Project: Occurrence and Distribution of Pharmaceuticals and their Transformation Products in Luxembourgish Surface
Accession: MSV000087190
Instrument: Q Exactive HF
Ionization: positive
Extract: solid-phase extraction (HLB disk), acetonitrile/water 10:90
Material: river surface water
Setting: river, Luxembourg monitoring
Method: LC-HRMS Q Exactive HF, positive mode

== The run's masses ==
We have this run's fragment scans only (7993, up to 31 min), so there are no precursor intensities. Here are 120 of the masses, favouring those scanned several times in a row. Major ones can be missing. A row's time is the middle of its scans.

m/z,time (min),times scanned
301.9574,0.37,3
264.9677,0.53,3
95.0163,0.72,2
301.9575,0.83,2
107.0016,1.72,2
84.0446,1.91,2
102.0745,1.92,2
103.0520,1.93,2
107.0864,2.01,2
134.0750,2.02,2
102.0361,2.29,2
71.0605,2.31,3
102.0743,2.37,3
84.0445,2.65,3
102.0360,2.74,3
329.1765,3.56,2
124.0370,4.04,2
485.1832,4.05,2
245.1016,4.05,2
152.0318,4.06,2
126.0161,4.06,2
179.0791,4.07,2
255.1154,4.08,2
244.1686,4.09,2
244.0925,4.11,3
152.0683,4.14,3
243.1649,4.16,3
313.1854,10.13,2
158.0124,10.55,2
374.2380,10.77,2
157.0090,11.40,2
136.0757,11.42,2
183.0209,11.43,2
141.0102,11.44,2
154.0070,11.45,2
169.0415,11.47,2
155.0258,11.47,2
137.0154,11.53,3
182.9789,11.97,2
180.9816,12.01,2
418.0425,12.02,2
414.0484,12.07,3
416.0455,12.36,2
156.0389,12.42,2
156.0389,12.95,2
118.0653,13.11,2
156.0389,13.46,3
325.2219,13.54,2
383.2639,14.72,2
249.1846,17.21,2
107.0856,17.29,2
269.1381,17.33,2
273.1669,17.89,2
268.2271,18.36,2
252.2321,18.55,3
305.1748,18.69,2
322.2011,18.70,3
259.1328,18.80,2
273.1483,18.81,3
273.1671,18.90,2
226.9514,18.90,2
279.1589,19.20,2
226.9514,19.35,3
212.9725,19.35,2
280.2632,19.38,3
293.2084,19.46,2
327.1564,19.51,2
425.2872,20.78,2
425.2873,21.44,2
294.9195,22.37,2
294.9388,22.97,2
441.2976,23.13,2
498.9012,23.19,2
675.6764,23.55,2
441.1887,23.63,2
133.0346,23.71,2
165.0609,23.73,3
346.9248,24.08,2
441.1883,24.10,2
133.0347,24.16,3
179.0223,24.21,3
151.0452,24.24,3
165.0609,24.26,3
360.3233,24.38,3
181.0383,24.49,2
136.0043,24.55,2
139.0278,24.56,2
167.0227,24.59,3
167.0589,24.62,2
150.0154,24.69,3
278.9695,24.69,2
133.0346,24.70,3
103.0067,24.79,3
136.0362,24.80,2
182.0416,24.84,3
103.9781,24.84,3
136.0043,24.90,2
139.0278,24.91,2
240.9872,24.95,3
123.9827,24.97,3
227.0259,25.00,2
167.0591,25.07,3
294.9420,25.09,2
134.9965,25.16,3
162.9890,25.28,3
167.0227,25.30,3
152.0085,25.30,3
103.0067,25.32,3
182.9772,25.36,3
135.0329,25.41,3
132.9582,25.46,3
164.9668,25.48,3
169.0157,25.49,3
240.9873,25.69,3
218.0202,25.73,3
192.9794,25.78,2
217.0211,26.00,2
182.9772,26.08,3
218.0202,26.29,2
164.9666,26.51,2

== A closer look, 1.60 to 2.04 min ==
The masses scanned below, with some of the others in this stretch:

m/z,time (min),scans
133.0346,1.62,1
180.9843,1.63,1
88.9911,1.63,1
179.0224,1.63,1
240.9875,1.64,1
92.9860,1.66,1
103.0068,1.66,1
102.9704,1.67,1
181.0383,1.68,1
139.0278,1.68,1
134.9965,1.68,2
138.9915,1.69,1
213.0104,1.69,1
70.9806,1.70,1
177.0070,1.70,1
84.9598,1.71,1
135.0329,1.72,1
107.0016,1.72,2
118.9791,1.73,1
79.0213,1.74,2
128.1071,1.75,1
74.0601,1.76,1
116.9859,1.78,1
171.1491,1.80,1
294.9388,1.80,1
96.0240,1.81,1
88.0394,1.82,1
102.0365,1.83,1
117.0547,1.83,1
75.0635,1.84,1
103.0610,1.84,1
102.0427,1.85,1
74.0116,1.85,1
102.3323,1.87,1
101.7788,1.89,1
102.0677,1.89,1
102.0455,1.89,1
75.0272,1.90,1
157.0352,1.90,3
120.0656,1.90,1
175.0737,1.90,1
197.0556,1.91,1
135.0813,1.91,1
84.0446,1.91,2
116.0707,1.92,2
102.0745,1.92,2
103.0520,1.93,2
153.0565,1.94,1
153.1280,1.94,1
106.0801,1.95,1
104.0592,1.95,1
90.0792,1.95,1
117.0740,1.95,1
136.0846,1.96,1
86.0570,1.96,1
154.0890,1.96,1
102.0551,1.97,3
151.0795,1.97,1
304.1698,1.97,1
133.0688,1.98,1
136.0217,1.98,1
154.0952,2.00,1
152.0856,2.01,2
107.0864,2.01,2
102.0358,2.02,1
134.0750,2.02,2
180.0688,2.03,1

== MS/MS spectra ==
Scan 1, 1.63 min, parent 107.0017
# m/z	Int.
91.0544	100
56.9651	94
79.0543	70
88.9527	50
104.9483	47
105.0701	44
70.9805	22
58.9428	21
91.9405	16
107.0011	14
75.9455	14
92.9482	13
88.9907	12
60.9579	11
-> Reads as inorganic or metal-containing ion. A better scan would help confirm this.

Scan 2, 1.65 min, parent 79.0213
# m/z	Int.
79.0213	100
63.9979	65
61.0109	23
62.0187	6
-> C2H6OS, seen as [M+H]+; assigned to Dimethyl sulfoxide, C[S+](C)[O-].
Candidates for C2H6OS [M+H]+, with the chance of each: Dimethyl sulfoxide, C[S+](C)[O-] (90%); something else (10%)
Fragment ions: 61.0109 C2H5S+ (loss of H2O); 79.0213 C2H7OS+ (precursor)

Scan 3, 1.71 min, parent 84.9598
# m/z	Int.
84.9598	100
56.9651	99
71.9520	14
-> Reads as inorganic or metal-containing ion. A better scan would help confirm this.

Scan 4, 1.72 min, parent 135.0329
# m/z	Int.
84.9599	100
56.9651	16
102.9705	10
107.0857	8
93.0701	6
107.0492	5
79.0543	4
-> Reads as calcium adduct ion (CaC3H11O3+).

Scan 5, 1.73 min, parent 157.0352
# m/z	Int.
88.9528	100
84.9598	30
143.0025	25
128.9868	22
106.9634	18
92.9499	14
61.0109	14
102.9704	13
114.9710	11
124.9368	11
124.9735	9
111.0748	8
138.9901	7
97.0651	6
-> Tentative composition C4H13O2S2+. This ion alone may not settle the call.

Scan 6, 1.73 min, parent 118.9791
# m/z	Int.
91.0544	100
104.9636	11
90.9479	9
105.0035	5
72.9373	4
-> Reads as iron adduct ion (FeC2H7O2+). A better scan would help confirm this.

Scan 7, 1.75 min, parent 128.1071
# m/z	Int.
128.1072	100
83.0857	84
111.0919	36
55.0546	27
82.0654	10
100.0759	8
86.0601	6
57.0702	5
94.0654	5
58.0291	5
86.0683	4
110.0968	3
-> Tentatively N-Cyclohexylformamide, O=CNC1CCCCC1 (C7H13NO, [M+H]+).
Candidates for C7H13NO [M+H]+, with the chance of each: N-Cyclohexylformamide, O=CNC1CCCCC1 (57%); something else (43%)
Fragment ions: 55.0546 C4H7+ (loss of C3H7NO); 57.0702 C4H9+ (loss of C3H5NO); 58.0291 C2H4NO+ (loss of C5H10); 82.0654 C5H8N+ (loss of C2H6O); 83.0857 C6H11+ (loss of CH3NO); 86.0601 C4H8NO+ (loss of C3H6); 94.0654 C6H8N+; 100.0759 C5H10NO+ (loss of C2H4); 110.0968 C7H12N+ (loss of H2O); 128.1072 C7H14NO+ (precursor)

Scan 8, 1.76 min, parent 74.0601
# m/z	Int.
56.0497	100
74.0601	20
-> Ion formula C3H8NO+; adduct and structure open. Possibly formed in the source.
Fragment ions: 56.0497 C3H6N+ (loss of H2O); 74.0601 C3H8NO+ (precursor)

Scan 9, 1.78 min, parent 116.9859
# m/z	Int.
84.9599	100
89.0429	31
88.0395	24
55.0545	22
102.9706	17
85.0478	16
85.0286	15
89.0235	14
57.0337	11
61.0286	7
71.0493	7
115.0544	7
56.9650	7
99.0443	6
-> Reads as calcium adduct ion (CaC2H5O3+). A better scan would help confirm this.

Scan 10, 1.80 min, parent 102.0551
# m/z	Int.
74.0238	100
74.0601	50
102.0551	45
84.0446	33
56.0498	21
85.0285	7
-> [M+H]+ of C4H7NO2; probably Homoserine lactone, NC1CCOC1=O or a near isomer. Likely class: Carboxylic acids and derivatives.
Candidates for C4H7NO2 [M+H]+, with the chance of each: Homoserine lactone, NC1CCOC1=O (38%); something else (62%)
Fragment ions: 56.0498 C3H6N+ (loss of CH2O2); 74.0238 C2H4NO2+ (loss of C2H4); 74.0601 C3H8NO+ (loss of CO); 84.0446 C4H6NO+ (loss of H2O); 85.0285 C4H5O2+ (loss of NH3); 102.0551 C4H8NO2+ (precursor)

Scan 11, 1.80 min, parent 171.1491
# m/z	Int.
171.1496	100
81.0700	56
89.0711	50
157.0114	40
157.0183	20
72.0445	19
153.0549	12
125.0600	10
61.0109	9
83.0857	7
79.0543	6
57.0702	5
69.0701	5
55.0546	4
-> C9H19N2O+; most likely C9H18N2O as [M+H]+. No structure assigned.
Fragment ions: 55.0546 C4H7+; 57.0702 C4H9+; 69.0701 C5H9+; 72.0445 C3H6NO+ (loss of C6H13N); 79.0543 C6H7+; 81.0700 C6H9+ (loss of C3H10N2O); 83.0857 C6H11+ (loss of C3H8N2O); 89.0711 C3H9N2O+ (loss of C6H10); 171.1496 C9H19N2O+ (precursor)

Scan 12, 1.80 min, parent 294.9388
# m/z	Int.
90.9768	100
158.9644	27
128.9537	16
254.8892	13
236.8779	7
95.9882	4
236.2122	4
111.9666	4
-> Reads as salt cluster ion.

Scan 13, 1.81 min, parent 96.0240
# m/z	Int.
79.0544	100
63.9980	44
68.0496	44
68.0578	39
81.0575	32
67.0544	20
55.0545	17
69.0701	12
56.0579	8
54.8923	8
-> Losses from the precursor: CH4O to 63.9980. No confident formula. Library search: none.

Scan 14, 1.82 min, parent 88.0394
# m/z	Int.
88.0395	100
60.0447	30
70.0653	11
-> C3H6NO2+; most likely C3H5NO2 as [M+H]+. No structure assigned.
Fragment ions: 60.0447 C2H6NO+ (loss of CO); 88.0395 C3H6NO2+ (precursor)

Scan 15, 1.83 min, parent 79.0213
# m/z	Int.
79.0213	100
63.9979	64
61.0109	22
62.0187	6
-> C2H6OS, seen as [M+H]+; assigned to Dimethyl sulfoxide, C[S+](C)[O-].
Candidates for C2H6OS [M+H]+, with the chance of each: Dimethyl sulfoxide, C[S+](C)[O-] (90%); something else (10%)
Fragment ions: 61.0109 C2H5S+ (loss of H2O); 79.0213 C2H7OS+ (precursor)

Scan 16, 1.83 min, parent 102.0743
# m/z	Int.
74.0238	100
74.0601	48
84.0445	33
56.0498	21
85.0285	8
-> No confident formula. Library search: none.

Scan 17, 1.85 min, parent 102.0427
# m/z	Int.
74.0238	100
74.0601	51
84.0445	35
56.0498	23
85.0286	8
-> Low-mass fragments fit 74.0238 C2H4NO2+, 56.0498 C3H6N+. No confident formula. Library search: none.

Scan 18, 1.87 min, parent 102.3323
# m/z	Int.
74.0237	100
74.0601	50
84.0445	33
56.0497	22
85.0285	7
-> No confident formula. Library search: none.

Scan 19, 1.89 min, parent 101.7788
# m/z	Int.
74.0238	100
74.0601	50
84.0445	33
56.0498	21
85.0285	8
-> No confident formula. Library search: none.

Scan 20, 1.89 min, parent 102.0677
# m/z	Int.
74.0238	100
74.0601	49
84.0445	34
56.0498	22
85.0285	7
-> Low-mass fragments fit 74.0601 C3H8NO+, 56.0498 C3H6N+. No confident formula. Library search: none.

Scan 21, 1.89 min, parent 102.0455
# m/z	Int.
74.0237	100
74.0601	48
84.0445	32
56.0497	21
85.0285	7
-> No confident formula. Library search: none.

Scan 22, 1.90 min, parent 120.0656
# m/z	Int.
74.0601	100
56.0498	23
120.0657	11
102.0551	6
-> C4H10NO3+; most likely C4H9NO3 as [M+H]+. No structure assigned. Likely class: Carboxylic acids and derivatives.
Candidates for C4H9NO3 [M+H]+, with the chance of each: threonine, CC(O)C(N)C(=O)O (16%); something else (84%)
Fragment ions: 56.0498 C3H6N+ (loss of CH2O2 + H2O); 74.0601 C3H8NO+ (loss of CH2O2); 102.0551 C4H8NO2+ (loss of H2O); 120.0657 C4H10NO3+ (precursor)

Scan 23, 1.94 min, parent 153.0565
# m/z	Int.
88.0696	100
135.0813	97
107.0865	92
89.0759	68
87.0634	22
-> No confident formula. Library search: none.

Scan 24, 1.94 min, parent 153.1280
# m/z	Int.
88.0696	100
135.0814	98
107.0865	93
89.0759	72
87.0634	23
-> Losses from the precursor: C2H6O to 107.0865. No confident formula. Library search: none.

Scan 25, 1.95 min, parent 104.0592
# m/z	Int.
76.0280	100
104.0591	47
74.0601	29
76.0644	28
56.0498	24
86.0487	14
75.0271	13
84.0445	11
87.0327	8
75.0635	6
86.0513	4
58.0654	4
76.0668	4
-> Losses from the precursor: H2O to 86.0487, CO to 76.0644, C2H4 to 76.0280. Low-mass fragments fit 74.0601 C3H8NO+, 56.0498 C3H6N+. No confident formula. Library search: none.

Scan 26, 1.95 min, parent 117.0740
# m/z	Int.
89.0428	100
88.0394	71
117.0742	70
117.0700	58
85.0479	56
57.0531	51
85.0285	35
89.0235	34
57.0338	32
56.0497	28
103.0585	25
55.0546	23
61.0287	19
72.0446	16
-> Ion formula C5H10NO2+; adduct and structure open. What was isolated is the M+1 isotope of that ion.

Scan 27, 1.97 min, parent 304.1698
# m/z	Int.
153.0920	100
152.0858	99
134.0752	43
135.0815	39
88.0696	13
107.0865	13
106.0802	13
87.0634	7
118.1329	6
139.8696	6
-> Low-mass fragments fit 153.0920 C9H13O2+. Tentative formulas, best first: C13H26N3O3S+ 0.10. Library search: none.

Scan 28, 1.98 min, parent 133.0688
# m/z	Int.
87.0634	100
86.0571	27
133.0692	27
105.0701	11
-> Tentative composition C5H10NO3+. What was isolated is the M+1 isotope of that ion.

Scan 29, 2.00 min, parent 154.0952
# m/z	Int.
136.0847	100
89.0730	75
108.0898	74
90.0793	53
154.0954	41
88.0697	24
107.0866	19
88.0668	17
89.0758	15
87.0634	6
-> Losses from the precursor: H2O to 136.0847, CH2O2 to 108.0898, CH2O2 + H2O to 90.0793. No confident formula. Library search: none.

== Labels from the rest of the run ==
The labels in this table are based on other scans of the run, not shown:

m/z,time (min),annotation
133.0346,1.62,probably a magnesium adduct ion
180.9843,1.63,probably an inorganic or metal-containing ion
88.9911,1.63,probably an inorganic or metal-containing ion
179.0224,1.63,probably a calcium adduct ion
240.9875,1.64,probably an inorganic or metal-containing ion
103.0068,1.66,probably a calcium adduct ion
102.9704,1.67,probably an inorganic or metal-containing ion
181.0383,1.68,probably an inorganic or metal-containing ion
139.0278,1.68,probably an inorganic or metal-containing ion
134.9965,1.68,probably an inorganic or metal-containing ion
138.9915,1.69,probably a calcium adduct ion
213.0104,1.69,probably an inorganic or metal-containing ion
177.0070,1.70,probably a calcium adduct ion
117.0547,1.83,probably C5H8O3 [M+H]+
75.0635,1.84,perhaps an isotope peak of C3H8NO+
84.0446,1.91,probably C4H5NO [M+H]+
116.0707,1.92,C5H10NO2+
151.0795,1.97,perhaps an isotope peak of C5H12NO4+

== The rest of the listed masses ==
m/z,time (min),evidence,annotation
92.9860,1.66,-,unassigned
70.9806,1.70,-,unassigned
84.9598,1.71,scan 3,probably an inorganic or metal-containing ion
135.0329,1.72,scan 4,probably a calcium adduct ion
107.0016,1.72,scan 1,probably an inorganic or metal-containing ion
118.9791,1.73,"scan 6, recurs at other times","probably an iron adduct ion (perhaps background, or a peak's tail)"
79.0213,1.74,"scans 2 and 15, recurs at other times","Dimethyl sulfoxide, C2H6OS [M+H]+, usually a lab contaminant (perhaps background, or a peak's tail)"
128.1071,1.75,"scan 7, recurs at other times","tentatively N-Cyclohexylformamide, C7H13NO [M+H]+ (perhaps background, or a peak's tail)"
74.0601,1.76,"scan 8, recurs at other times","C3H8NO+ (perhaps background, or a peak's tail)"
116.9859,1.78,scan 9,probably a calcium adduct ion
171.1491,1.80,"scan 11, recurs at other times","probably C9H18N2O [M+H]+ (perhaps background, or a peak's tail)"
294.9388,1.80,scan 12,probably a salt cluster ion
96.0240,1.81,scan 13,unassigned
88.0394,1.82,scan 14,probably C3H5NO2 [M+H]+
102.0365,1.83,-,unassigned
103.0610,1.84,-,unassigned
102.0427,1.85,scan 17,unassigned
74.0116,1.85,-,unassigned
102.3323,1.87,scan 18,unassigned
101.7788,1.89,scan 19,unassigned
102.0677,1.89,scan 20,unassigned
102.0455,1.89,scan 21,unassigned
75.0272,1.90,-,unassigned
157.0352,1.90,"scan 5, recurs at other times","tentatively C4H13O2S2+ (perhaps background, or a peak's tail)"
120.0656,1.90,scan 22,probably C4H9NO3 [M+H]+
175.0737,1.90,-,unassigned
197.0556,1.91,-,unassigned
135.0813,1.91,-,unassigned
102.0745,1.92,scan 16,unassigned
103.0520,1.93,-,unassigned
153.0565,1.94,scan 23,unassigned
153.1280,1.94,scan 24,unassigned
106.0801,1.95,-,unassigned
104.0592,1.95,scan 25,unassigned
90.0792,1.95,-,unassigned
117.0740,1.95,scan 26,perhaps an isotope peak of C5H10NO2+
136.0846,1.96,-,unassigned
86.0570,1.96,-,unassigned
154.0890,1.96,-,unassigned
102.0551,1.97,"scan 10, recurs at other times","likely Homoserine lactone or an isomer, C4H7NO2 [M+H]+ (perhaps background, or a peak's tail)"
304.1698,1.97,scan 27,unassigned
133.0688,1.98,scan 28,perhaps an isotope peak of C5H10NO3+
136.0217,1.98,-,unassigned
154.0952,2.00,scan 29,unassigned
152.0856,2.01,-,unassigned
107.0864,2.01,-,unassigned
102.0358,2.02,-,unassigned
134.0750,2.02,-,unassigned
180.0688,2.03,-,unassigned